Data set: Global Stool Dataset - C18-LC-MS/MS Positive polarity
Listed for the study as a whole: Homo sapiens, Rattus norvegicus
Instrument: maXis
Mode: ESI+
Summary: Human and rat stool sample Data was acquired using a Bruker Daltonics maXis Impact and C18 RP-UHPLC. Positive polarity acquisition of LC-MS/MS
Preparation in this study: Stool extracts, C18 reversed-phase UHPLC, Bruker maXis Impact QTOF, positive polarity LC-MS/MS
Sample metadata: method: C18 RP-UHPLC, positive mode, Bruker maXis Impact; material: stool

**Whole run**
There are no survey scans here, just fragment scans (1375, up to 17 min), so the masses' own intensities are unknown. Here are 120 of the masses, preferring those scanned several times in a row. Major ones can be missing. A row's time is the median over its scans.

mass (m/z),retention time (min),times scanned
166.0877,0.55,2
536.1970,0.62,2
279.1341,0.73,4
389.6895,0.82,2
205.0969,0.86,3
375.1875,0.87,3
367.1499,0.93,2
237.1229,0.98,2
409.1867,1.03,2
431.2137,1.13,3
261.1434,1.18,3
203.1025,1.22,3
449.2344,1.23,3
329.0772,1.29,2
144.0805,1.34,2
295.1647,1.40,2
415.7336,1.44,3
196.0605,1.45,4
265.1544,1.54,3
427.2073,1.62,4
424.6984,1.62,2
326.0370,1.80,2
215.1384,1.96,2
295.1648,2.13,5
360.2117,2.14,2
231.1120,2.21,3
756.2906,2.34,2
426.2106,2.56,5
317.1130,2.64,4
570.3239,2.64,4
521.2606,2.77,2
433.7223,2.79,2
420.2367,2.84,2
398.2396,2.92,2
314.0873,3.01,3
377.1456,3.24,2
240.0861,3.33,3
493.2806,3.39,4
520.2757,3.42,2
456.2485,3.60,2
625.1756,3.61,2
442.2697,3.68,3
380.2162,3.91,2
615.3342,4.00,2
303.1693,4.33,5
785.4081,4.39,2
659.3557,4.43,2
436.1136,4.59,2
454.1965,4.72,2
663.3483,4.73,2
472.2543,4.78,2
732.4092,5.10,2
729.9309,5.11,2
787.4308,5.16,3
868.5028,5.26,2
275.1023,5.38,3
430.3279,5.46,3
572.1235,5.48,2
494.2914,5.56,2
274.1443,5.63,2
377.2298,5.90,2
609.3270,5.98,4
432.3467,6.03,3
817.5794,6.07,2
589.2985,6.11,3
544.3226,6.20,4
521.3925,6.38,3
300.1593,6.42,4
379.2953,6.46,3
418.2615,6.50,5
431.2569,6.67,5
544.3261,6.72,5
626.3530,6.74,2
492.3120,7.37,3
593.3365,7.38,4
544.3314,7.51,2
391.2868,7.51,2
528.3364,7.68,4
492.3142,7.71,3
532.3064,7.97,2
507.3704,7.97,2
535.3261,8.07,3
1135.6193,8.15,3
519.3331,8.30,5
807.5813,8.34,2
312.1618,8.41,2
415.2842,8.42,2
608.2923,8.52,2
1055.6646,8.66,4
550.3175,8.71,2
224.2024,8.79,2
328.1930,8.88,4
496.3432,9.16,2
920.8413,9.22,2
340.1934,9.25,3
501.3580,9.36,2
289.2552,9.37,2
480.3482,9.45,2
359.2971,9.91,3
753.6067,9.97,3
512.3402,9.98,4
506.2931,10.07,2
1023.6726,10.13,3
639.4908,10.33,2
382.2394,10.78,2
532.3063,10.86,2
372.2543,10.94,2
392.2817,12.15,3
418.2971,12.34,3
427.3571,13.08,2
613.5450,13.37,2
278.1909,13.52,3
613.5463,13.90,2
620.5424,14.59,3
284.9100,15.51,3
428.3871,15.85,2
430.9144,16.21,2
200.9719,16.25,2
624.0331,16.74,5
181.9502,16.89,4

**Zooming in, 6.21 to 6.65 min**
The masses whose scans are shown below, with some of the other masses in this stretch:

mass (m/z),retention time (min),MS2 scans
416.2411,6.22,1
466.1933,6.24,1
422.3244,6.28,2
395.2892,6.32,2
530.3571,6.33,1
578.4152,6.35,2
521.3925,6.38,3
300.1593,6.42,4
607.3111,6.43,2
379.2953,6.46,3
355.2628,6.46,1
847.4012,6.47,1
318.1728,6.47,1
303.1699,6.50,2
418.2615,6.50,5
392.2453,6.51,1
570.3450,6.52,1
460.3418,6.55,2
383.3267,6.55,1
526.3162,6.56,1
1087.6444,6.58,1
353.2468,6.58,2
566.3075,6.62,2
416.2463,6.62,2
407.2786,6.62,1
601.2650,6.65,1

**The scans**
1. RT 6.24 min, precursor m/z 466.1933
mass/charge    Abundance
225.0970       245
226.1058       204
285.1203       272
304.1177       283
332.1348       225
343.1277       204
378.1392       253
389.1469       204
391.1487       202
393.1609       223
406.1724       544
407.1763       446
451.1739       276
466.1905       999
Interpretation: Formula candidates: C19H32NO12+, score 0.48. Neutral losses: C2H4O2 to 406.1724.

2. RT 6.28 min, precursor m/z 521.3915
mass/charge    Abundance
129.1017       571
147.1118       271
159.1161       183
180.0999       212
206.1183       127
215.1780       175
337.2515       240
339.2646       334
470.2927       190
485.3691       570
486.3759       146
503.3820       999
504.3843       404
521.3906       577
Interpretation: Ion formula probably C30H53N2O5+. This scan alone may not settle the call.
Possible structures for C30H52N2O5 [M+H]+ (probability):
Lys-CDCA, CC(CCC(=O)NC(CCCCN)C(=O)O)C1CCC2C3C(O)CC4CC(O)CCC4(C)C3CCC12C 6%
CC(CCC(=O)NCCCCC(N)C(=O)O)C1CCC2C3CCC4CC(O)CCC4(C)C3CC(O)C12C 5%
CC(CCC(=O)NCCCCC(N)C(=O)O)C1CCC2C3C(O)CC4CC(O)CCC4(C)C3CCC12C (in silico) 4%
none of these 85%
Assigned peaks:
m/z 521.3906 precursor
m/z 503.3820 C30H51N2O4+ loss of H2O
m/z 339.2646 C19H35N2O3+
m/z 337.2515 C19H33N2O3+
m/z 206.1183 C12H16NO2+
m/z 159.1161 C12H15+
m/z 147.1118 C6H15N2O2+
m/z 129.1017 C6H13N2O+

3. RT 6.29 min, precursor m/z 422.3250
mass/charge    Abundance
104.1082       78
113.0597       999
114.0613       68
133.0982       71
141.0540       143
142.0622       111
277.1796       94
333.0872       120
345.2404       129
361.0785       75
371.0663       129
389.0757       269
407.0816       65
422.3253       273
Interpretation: Low-mass fragments fit 104.1082 C5H14NO+.

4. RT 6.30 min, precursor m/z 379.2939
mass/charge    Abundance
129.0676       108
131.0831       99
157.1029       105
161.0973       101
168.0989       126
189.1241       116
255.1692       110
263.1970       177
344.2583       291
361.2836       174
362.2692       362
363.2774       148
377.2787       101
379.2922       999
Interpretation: Ion formula probably C22H39N2O3+. This scan alone may not settle the call.
Assigned peaks:
m/z 362.2692 C22H36NO3+ loss of NH3
m/z 361.2836 C22H37N2O2+ loss of H2O
m/z 344.2583 C22H34NO2+ loss of H2O + NH3
m/z 255.1692 C13H23N2O3+
m/z 189.1241 C8H17N2O3+
m/z 161.0973 C11H13O+
m/z 157.1029 C12H13+
m/z 131.0831 C5H11N2O2+
m/z 129.0676 C5H9N2O2+

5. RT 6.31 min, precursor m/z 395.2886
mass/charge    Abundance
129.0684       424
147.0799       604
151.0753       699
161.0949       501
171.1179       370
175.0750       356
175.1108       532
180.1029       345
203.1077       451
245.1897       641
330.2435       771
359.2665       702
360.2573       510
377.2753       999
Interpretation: Neutral losses: H2O to 377.2753, 2 H2O to 359.2665.

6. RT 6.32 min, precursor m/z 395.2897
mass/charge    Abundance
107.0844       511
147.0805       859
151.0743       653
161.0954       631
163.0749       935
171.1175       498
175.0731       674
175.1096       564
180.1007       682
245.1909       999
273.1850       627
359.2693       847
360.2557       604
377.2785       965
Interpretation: Formula candidates: C22H39N2O4+, score 0.39. Neutral losses: H2O to 377.2785, 2 H2O to 359.2693.

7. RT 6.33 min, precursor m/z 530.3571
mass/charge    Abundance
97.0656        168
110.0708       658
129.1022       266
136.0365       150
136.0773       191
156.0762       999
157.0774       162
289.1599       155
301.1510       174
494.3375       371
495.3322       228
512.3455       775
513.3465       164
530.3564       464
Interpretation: [M+H]+ of C30H47N3O5; a weak lead is His-CDCA, CC(CCC(=O)NC(Cc1cnc[nH]1)C(=O)O)C1CCC2C3C(O)CC4CC(O)CCC4(C)C3CCC12C or something close to it. This scan alone may not settle the call.
Possible structures for C30H47N3O5 [M+H]+ (probability):
His-CDCA, CC(CCC(=O)NC(Cc1cnc[nH]1)C(=O)O)C1CCC2C3C(O)CC4CC(O)CCC4(C)C3CCC12C 9%
His-DCA, CC(CCC(=O)NC(Cc1cnc[nH]1)C(=O)O)C1CCC2C3CCC4CC(O)CCC4(C)C3CC(O)C12C 6%
none of these 85%
Assigned peaks:
m/z 530.3564 precursor
m/z 512.3455 C30H46N3O4+ loss of H2O
m/z 494.3375 C30H44N3O3+ loss of 2 H2O
m/z 289.1599 C21H21O+
m/z 156.0762 C6H10N3O2+
m/z 136.0773 C8H10NO+
m/z 129.1022 C6H13N2O+
m/z 110.0708 C5H8N3+
m/z 97.0656 C6H9O+

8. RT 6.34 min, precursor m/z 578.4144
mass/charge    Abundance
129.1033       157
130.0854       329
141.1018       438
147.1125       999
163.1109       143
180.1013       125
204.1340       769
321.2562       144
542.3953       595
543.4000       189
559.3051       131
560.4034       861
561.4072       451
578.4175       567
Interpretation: [M+H]+ of C32H55N3O6; a weak lead is CC(CCC(=O)NCC(=O)NC(CCCCN)C(=O)O)C1CCC2C3CCC4CC(O)CCC4(C)C3CC(O)C12C or something close to it.
Possible structures for C32H55N3O6 [M+H]+ (probability):
CC(CCC(=O)NCC(=O)NC(CCCCN)C(=O)O)C1CCC2C3CCC4CC(O)CCC4(C)C3CC(O)C12C 40%
none of these 60%
Assigned peaks:
m/z 578.4175 precursor
m/z 560.4034 C32H54N3O5+ loss of H2O
m/z 542.3953 C32H52N3O4+ loss of 2 H2O
m/z 321.2562 C19H33N2O2+
m/z 204.1340 C8H18N3O3+
m/z 180.1013 C10H14NO2+
m/z 147.1125 C6H15N2O2+
m/z 141.1018 C7H13N2O+
m/z 130.0854 C6H12NO2+
m/z 129.1033 C6H13N2O+

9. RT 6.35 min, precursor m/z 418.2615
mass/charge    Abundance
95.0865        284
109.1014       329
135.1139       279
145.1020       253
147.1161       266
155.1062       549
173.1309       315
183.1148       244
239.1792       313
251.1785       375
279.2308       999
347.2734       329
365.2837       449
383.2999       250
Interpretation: Ion C21H40NO5S+, likely [M+H]+ of C21H39NO5S; structure open. This scan alone may not settle the call.
Assigned peaks:
m/z 279.2308 C18H31O2+
m/z 251.1785 C19H23+
m/z 239.1792 C18H23+
m/z 155.1062 C9H15O2+
m/z 147.1161 C11H15+
m/z 145.1020 C11H13+
m/z 109.1014 C8H13+
m/z 95.0865 C7H11+

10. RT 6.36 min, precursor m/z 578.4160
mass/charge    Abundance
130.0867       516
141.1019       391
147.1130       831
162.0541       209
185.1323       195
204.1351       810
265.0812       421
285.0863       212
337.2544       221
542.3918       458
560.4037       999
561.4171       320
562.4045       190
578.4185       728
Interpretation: Ion formula probably C32H56N3O6+.
Possible structures for C32H55N3O6 [M+H]+ (probability):
CC(CCC(=O)NCC(=O)NC(CCCCN)C(=O)O)C1CCC2C3CCC4CC(O)CCC4(C)C3CC(O)C12C 34%
CC(NC(=O)CCC(C)C1CCC2C3C(O)CC4CC(O)CCC4(C)C3CCC12C)C(=O)NC(CCCN)C(=O)O (in silico) 4%
none of these 62%
Assigned peaks:
m/z 578.4185 precursor
m/z 560.4037 C32H54N3O5+ loss of H2O
m/z 542.3918 C32H52N3O4+ loss of 2 H2O
m/z 285.0863 C15H13N2O4+
m/z 265.0812 C12H13N2O5+
m/z 204.1351 C8H18N3O3+
m/z 185.1323 C14H17+
m/z 162.0541 C9H8NO2+
m/z 147.1130 C6H15N2O2+
m/z 141.1019 C7H13N2O+
m/z 130.0867 C6H12NO2+

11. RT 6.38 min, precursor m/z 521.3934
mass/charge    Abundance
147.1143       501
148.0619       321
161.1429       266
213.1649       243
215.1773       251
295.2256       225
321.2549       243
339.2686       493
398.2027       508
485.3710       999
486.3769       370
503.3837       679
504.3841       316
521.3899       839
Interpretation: Neutral losses: H2O to 503.3837, 2 H2O to 485.3710.

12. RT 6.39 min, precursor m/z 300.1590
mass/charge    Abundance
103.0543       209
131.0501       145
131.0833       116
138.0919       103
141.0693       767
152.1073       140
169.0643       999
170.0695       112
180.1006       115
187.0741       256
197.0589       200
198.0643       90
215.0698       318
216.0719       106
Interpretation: Tentatively O=C(C=CC=CC=Cc1ccc(O)c(O)c1)N1CCCCC1 (C18H21NO3, [M+H]+).
Possible structures for C18H21NO3 [M+H]+ (probability):
O=C(C=CC=CC=Cc1ccc(O)c(O)c1)N1CCCCC1 64%
none of these 36%
Assigned peaks:
m/z 215.0698 C13H11O3+ loss of C5H11N
m/z 197.0589 C13H9O2+
m/z 187.0741 C12H11O2+
m/z 180.1006 C10H14NO2+
m/z 169.0643 C12H9O+
m/z 152.1073 C9H14NO+
m/z 141.0693 C11H9+
m/z 138.0919 C8H12NO+
m/z 131.0501 C9H7O+
m/z 103.0543 C8H7+

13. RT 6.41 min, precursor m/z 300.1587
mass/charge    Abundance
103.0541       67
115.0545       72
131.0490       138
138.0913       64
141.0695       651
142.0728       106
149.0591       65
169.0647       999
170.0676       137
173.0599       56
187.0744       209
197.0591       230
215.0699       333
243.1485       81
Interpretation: Ion formula C18H22NO3+; adduct and structure open.
Assigned peaks:
m/z 215.0699 C13H11O3+ loss of C5H11N
m/z 197.0591 C13H9O2+
m/z 187.0744 C12H11O2+
m/z 173.0599 C11H9O2+
m/z 169.0647 C12H9O+
m/z 149.0591 C9H9O2+
m/z 141.0695 C11H9+
m/z 138.0913 C8H12NO+
m/z 131.0490 C9H7O+
m/z 115.0545 C9H7+
m/z 103.0541 C8H7+

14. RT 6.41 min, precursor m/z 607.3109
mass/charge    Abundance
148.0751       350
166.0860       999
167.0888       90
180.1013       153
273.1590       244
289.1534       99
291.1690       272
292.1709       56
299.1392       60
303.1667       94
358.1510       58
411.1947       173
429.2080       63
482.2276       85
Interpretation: Ion C33H43N4O7+, likely [M+H]+ of C33H42N4O7; structure open. This scan alone may not settle the call.
Assigned peaks:
m/z 482.2276 C26H32N3O6+
m/z 303.1667 C12H23N4O5+
m/z 166.0860 C9H12NO2+

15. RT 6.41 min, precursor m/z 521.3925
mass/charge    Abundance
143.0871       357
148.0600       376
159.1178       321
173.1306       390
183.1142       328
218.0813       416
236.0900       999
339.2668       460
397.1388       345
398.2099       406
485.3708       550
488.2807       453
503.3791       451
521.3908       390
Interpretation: Ion C30H53N2O5+, likely [M+H]+ of C30H52N2O5; structure open. This scan alone may not settle the call.
Possible structures for C30H52N2O5 [M+H]+ (probability):
Lys-DCA, CC(CCC(=O)NC(CCCCN)C(=O)O)C1CCC2C3CCC4CC(O)CCC4(C)C3CC(O)C12C 7%
Lys-CDCA, CC(CCC(=O)NC(CCCCN)C(=O)O)C1CCC2C3C(O)CC4CC(O)CCC4(C)C3CCC12C 4%
CC(CCC(=O)NCCCCC(N)C(=O)O)C1CCC2C3C(O)CC4CC(O)CCC4(C)C3CCC12C (in silico) 4%
none of these 85%
Assigned peaks:
m/z 521.3908 precursor
m/z 485.3708 C30H49N2O3+ loss of 2 H2O
m/z 339.2668 C19H35N2O3+
m/z 236.0900 C12H14NO4+
m/z 218.0813 C12H12NO3+
m/z 183.1142 C9H15N2O2+
m/z 173.1306 C8H17N2O2+
m/z 159.1178 C12H15+
m/z 148.0600 C5H10NO4+
m/z 143.0871 C11H11+

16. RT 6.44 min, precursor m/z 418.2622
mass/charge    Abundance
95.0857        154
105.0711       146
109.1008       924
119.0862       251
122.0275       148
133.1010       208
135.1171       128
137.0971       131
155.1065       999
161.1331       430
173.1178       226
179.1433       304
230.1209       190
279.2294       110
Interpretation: Ion C21H40NO5S+, likely [M+H]+ of C21H39NO5S; structure open.
Assigned peaks:
m/z 230.1209 C11H20NO2S+
m/z 179.1433 C12H19O+
m/z 173.1178 C9H17O3+
m/z 161.1331 C12H17+
m/z 155.1065 C9H15O2+
m/z 137.0971 C9H13O+
m/z 135.1171 C10H15+
m/z 133.1010 C10H13+
m/z 122.0275 C3H8NO2S+
m/z 119.0862 C9H11+
m/z 109.1008 C8H13+
m/z 105.0711 C8H9+
m/z 95.0857 C7H11+

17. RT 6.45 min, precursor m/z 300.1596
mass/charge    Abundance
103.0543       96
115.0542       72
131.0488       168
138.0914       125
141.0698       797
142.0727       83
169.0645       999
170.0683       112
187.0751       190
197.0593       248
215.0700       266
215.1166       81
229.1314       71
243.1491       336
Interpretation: Tentatively O=C(C=CC=CC=Cc1ccc(O)c(O)c1)N1CCCCC1 (C18H21NO3, [M+H]+).
Possible structures for C18H21NO3 [M+H]+ (probability):
O=C(C=CC=CC=Cc1ccc(O)c(O)c1)N1CCCCC1 52%
none of these 48%
Assigned peaks:
m/z 215.0700 C13H11O3+ loss of C5H11N
m/z 197.0593 C13H9O2+
m/z 187.0751 C12H11O2+
m/z 169.0645 C12H9O+
m/z 141.0698 C11H9+
m/z 138.0914 C8H12NO+
m/z 131.0488 C9H7O+
m/z 115.0542 C9H7+
m/z 103.0543 C8H7+

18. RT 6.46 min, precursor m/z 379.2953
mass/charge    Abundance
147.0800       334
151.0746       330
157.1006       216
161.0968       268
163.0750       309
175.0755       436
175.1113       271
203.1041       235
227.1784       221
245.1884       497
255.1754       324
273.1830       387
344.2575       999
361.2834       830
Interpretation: Ion formula probably C22H39N2O3+.
Assigned peaks:
m/z 361.2834 C22H37N2O2+ loss of H2O
m/z 344.2575 C22H34NO2+ loss of H2O + NH3
m/z 227.1784 C12H23N2O2+
m/z 175.1113 C12H15O+
m/z 175.0755 C11H11O2+
m/z 163.0750 C10H11O2+
m/z 161.0968 C11H13O+
m/z 157.1006 C12H13+
m/z 151.0746 C9H11O2+
m/z 147.0800 C10H11O+

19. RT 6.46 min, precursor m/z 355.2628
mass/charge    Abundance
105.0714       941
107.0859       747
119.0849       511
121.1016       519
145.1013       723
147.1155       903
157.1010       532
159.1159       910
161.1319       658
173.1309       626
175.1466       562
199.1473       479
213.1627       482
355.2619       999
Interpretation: Ion formula probably C24H35O2+.
Assigned peaks:
m/z 355.2619 precursor
m/z 213.1627 C16H21+
m/z 199.1473 C15H19+
m/z 161.1319 C12H17+
m/z 159.1159 C12H15+
m/z 157.1010 C12H13+
m/z 147.1155 C11H15+
m/z 145.1013 C11H13+
m/z 121.1016 C9H13+
m/z 119.0849 C9H11+
m/z 107.0859 C8H11+
m/z 105.0714 C8H9+

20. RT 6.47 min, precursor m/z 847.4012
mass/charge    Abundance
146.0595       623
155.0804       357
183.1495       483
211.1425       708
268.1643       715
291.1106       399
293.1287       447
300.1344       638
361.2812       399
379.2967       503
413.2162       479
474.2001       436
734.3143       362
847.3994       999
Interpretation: Unassigned.

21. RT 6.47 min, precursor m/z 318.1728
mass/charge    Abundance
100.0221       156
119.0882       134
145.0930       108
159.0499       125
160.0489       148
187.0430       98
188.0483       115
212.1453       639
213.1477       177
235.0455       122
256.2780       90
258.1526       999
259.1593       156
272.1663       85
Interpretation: Ion formula probably C18H24NO4+.
Assigned peaks:
m/z 272.1663 C17H22NO2+ loss of CH2O2
m/z 258.1526 C16H20NO2+ loss of C2H4O2
m/z 212.1453 C15H18N+

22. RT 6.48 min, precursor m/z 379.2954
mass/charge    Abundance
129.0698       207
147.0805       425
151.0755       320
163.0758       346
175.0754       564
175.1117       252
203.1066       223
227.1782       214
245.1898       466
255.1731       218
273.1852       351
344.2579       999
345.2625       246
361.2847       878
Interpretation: Ion formula probably C22H39N2O3+.
Assigned peaks:
m/z 361.2847 C22H37N2O2+ loss of H2O
m/z 344.2579 C22H34NO2+ loss of H2O + NH3
m/z 255.1731 C13H23N2O3+
m/z 245.1898 C17H25O+
m/z 227.1782 C12H23N2O2+
m/z 203.1066 C13H15O2+
m/z 175.1117 C12H15O+
m/z 175.0754 C11H11O2+
m/z 163.0758 C10H11O2+
m/z 151.0755 C9H11O2+
m/z 147.0805 C10H11O+
m/z 129.0698 C10H9+

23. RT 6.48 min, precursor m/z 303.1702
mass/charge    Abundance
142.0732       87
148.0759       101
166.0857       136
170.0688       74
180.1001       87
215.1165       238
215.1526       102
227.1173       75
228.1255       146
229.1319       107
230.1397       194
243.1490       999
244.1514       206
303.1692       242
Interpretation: [M+H]+ of C17H22N2O3; a weak lead is CCC1=C(C)C(=O)NC1=Cc1[nH]c(C)c(CCC(=O)O)c1C or something close to it. Class: Tetrapyrroles and derivatives.
Possible structures for C17H22N2O3 [M+H]+ (probability):
CCC1=C(C)C(=O)NC1=Cc1[nH]c(C)c(CCC(=O)O)c1C 29%
CCC1=C(CC)C(=Cc2[nH]cc(CCC(=O)O)c2C)NC1=O 5%
CCC1=C(C)C(=O)NC1=Cc1cc(C)c(CCCC(=O)O)[nH]1 4%
none of these 62%
Assigned peaks:
m/z 303.1692 precursor
m/z 243.1490 C15H19N2O+ loss of C2H4O2
m/z 229.1319 C14H17N2O+ loss of C3H6O2
m/z 227.1173 C14H15N2O+ loss of C3H8O2
m/z 215.1165 C13H15N2O+ loss of C4H8O2
m/z 166.0857 C9H12NO2+
m/z 148.0759 C9H10NO+

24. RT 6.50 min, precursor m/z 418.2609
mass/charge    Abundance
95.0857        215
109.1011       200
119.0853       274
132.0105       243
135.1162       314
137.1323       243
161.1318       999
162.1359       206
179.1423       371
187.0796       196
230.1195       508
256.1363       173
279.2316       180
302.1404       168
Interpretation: Ion C21H40NO5S+, likely [M+H]+ of C21H39NO5S; structure open. This scan alone may not settle the call.
Assigned peaks:
m/z 302.1404 C14H24NO4S+
m/z 279.2316 C18H31O2+
m/z 256.1363 C13H22NO2S+
m/z 230.1195 C11H20NO2S+
m/z 187.0796 C9H15O2S+
m/z 179.1423 C12H19O+
m/z 161.1318 C12H17+
m/z 137.1323 C10H17+
m/z 135.1162 C10H15+
m/z 132.0105 C4H6NO2S+
m/z 119.0853 C9H11+
m/z 109.1011 C8H13+
m/z 95.0857 C7H11+

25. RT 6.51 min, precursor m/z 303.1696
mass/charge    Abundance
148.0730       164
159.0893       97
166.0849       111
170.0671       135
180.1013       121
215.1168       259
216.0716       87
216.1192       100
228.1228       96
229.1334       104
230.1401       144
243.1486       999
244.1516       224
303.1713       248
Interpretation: Ion formula probably C17H23N2O3+. This scan alone may not settle the call.
Assigned peaks:
m/z 303.1713 precursor
m/z 243.1486 C15H19N2O+ loss of C2H4O2
m/z 229.1334 C14H17N2O+ loss of C3H6O2
m/z 215.1168 C13H15N2O+ loss of C4H8O2
m/z 180.1013 C10H14NO2+
m/z 166.0849 C9H12NO2+

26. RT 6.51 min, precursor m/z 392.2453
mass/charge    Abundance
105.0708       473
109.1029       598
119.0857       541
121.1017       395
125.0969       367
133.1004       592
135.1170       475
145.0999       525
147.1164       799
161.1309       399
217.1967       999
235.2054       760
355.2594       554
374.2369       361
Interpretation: Ion formula probably C22H34NO5+.
Assigned peaks:
m/z 374.2369 C22H32NO4+ loss of H2O
m/z 235.2054 C16H27O+
m/z 217.1967 C16H25+
m/z 147.1164 C11H15+
m/z 145.0999 C11H13+
m/z 135.1170 C10H15+
m/z 133.1004 C10H13+
m/z 125.0969 C8H13O+
m/z 121.1017 C9H13+
m/z 119.0857 C9H11+
m/z 109.1029 C8H13+
m/z 105.0708 C8H9+

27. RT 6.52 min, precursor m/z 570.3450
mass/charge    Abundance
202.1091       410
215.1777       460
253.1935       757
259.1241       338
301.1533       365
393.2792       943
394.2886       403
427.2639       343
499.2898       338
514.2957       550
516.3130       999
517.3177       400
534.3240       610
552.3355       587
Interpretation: Ion formula probably C33H48NO7+. This scan alone may not settle the call.
Assigned peaks:
m/z 552.3355 C33H46NO6+ loss of H2O
m/z 534.3240 C33H44NO5+ loss of 2 H2O
m/z 516.3130 C33H42NO4+ loss of 3 H2O
m/z 499.2898 C33H39O4+
m/z 427.2639 C30H35O2+
m/z 393.2792 C27H37O2+
m/z 253.1935 C19H25+
m/z 215.1777 C16H23+
m/z 202.1091 C9H16NO4+

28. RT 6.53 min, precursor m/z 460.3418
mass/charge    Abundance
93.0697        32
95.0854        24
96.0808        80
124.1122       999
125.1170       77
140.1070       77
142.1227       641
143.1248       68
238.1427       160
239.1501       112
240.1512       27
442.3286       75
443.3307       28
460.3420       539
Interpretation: Ion formula C28H46NO4+; adduct and structure open.
Assigned peaks:
m/z 460.3420 precursor
m/z 442.3286 C28H44NO3+ loss of H2O
m/z 238.1427 C13H20NO3+
m/z 142.1227 C8H16NO+
m/z 140.1070 C8H14NO+
m/z 124.1122 C8H14N+
m/z 96.0808 C6H10N+

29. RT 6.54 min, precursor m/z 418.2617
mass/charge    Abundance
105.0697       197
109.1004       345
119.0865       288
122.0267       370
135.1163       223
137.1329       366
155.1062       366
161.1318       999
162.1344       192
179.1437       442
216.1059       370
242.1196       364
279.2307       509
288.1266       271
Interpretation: Ion formula probably C24H36NO5+.
Assigned peaks:
m/z 288.1266 C16H18NO4+
m/z 279.2307 C18H31O2+
m/z 242.1196 C15H16NO2+
m/z 179.1437 C12H19O+
m/z 161.1318 C12H17+
m/z 155.1062 C9H15O2+
m/z 137.1329 C10H17+
m/z 135.1163 C10H15+
m/z 119.0865 C9H11+
m/z 109.1004 C8H13+
m/z 105.0697 C8H9+

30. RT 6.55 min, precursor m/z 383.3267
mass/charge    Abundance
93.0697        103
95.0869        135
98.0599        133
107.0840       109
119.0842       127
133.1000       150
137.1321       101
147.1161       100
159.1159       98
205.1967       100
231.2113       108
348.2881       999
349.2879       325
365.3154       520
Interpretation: Ion formula probably C22H43N2O3+. This scan alone may not settle the call.
Assigned peaks:
m/z 365.3154 C22H41N2O2+ loss of H2O
m/z 349.2879 C21H37N2O2+
m/z 348.2881 C22H38NO2+ loss of H2O + NH3
m/z 205.1967 C15H25+
m/z 159.1159 C12H15+
m/z 147.1161 C11H15+
m/z 137.1321 C10H17+
m/z 133.1000 C10H13+
m/z 119.0842 C9H11+
m/z 98.0599 C5H8NO+
m/z 95.0869 C7H11+
m/z 93.0697 C7H9+

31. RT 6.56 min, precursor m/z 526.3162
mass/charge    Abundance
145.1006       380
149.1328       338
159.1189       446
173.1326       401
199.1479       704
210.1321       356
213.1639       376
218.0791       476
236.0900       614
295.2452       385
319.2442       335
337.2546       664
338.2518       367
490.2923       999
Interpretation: Formula candidates: C31H44NO6+, score 0.10. Neutral losses: 2 H2O to 490.2923.

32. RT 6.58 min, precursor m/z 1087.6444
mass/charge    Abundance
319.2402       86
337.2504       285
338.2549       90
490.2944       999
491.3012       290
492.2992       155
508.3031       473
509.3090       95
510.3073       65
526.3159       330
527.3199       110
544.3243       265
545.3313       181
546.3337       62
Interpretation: Ion formula C62H91N2O14+; adduct and structure open.
Assigned peaks:
m/z 490.2944 C31H40NO4+

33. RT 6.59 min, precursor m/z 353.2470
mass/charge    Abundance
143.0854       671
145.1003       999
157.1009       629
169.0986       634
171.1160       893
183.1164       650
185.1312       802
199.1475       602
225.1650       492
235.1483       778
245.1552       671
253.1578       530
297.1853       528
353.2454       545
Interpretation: Ion formula C24H33O2+; adduct and structure open. This scan alone may not settle the call.
Assigned peaks:
m/z 353.2454 precursor
m/z 297.1853 C20H25O2+ loss of C4H8
m/z 253.1578 C18H21O+
m/z 245.1552 C16H21O2+
m/z 235.1483 C18H19+
m/z 225.1650 C17H21+
m/z 199.1475 C15H19+
m/z 185.1312 C14H17+
m/z 183.1164 C14H15+
m/z 171.1160 C13H15+
m/z 157.1009 C12H13+
m/z 145.1003 C11H13+
m/z 143.0854 C11H11+

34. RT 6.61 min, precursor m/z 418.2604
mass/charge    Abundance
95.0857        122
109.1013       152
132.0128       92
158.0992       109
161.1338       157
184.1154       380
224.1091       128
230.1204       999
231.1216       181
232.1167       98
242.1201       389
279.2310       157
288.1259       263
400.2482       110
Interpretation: Ion formula probably C21H40NO5S+. This scan alone may not settle the call.
Assigned peaks:
m/z 288.1259 C13H22NO4S+
m/z 279.2310 C18H31O2+
m/z 242.1201 C12H20NO2S+
m/z 232.1167 C10H18NO5+
m/z 230.1204 C11H20NO2S+
m/z 184.1154 C10H18NS+
m/z 161.1338 C12H17+
m/z 158.0992 C8H16NS+
m/z 132.0128 C4H6NO2S+
m/z 109.1013 C8H13+
m/z 95.0857 C7H11+

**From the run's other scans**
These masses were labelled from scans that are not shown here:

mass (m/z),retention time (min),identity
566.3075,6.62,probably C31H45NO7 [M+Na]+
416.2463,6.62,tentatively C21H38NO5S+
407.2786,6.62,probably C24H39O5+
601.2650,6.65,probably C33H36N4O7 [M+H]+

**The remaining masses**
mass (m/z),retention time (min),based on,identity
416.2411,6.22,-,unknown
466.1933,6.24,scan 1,unknown
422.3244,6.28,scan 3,unknown
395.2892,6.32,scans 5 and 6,unknown
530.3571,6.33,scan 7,"tentatively His-CDCA or an isomer, C30H47N3O5 [M+H]+"
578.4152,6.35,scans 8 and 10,"tentatively CC(CCC(=O)NCC(=O)NC(CCCCN)C(=O)O)C1CCC2C3CCC4CC(O)CCC4(C)C3CC(O)C12C or an isomer, C32H55N3O6 [M+H]+"
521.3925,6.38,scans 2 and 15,probably C30H52N2O5 [M+H]+
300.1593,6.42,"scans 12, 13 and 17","tentatively O=C(C=CC=CC=Cc1ccc(O)c(O)c1)N1CCCCC1, C18H21NO3 [M+H]+"
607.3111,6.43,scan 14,probably C33H42N4O7 [M+H]+
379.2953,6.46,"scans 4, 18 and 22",tentatively C22H39N2O3+
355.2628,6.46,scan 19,tentatively C24H35O2+
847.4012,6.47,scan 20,unknown
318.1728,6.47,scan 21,tentatively C18H24NO4+
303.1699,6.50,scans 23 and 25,"tentatively CCC1=C(C)C(=O)NC1=Cc1[nH]c(C)c(CCC(=O)O)c1C or an isomer, C17H22N2O3 [M+H]+"
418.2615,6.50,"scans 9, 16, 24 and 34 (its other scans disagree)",probably C21H39NO5S [M+H]+
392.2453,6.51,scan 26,tentatively C22H34NO5+
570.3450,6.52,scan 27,tentatively C33H48NO7+
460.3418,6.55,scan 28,C28H46NO4+
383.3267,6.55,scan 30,tentatively C22H43N2O3+
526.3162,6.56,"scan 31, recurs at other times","unknown (perhaps background, or a peak's tail)"
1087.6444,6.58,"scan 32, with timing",probably [2M+H]+ of the molecule that gives 566.3075 (C31H45NO7)
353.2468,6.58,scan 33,probably C24H33O2+

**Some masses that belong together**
- At 6.62 min, 2 masses probably come from one molecule, C31H45NO7: 566.3075 [M+Na]+ and 1087.6444 [2M+H]+.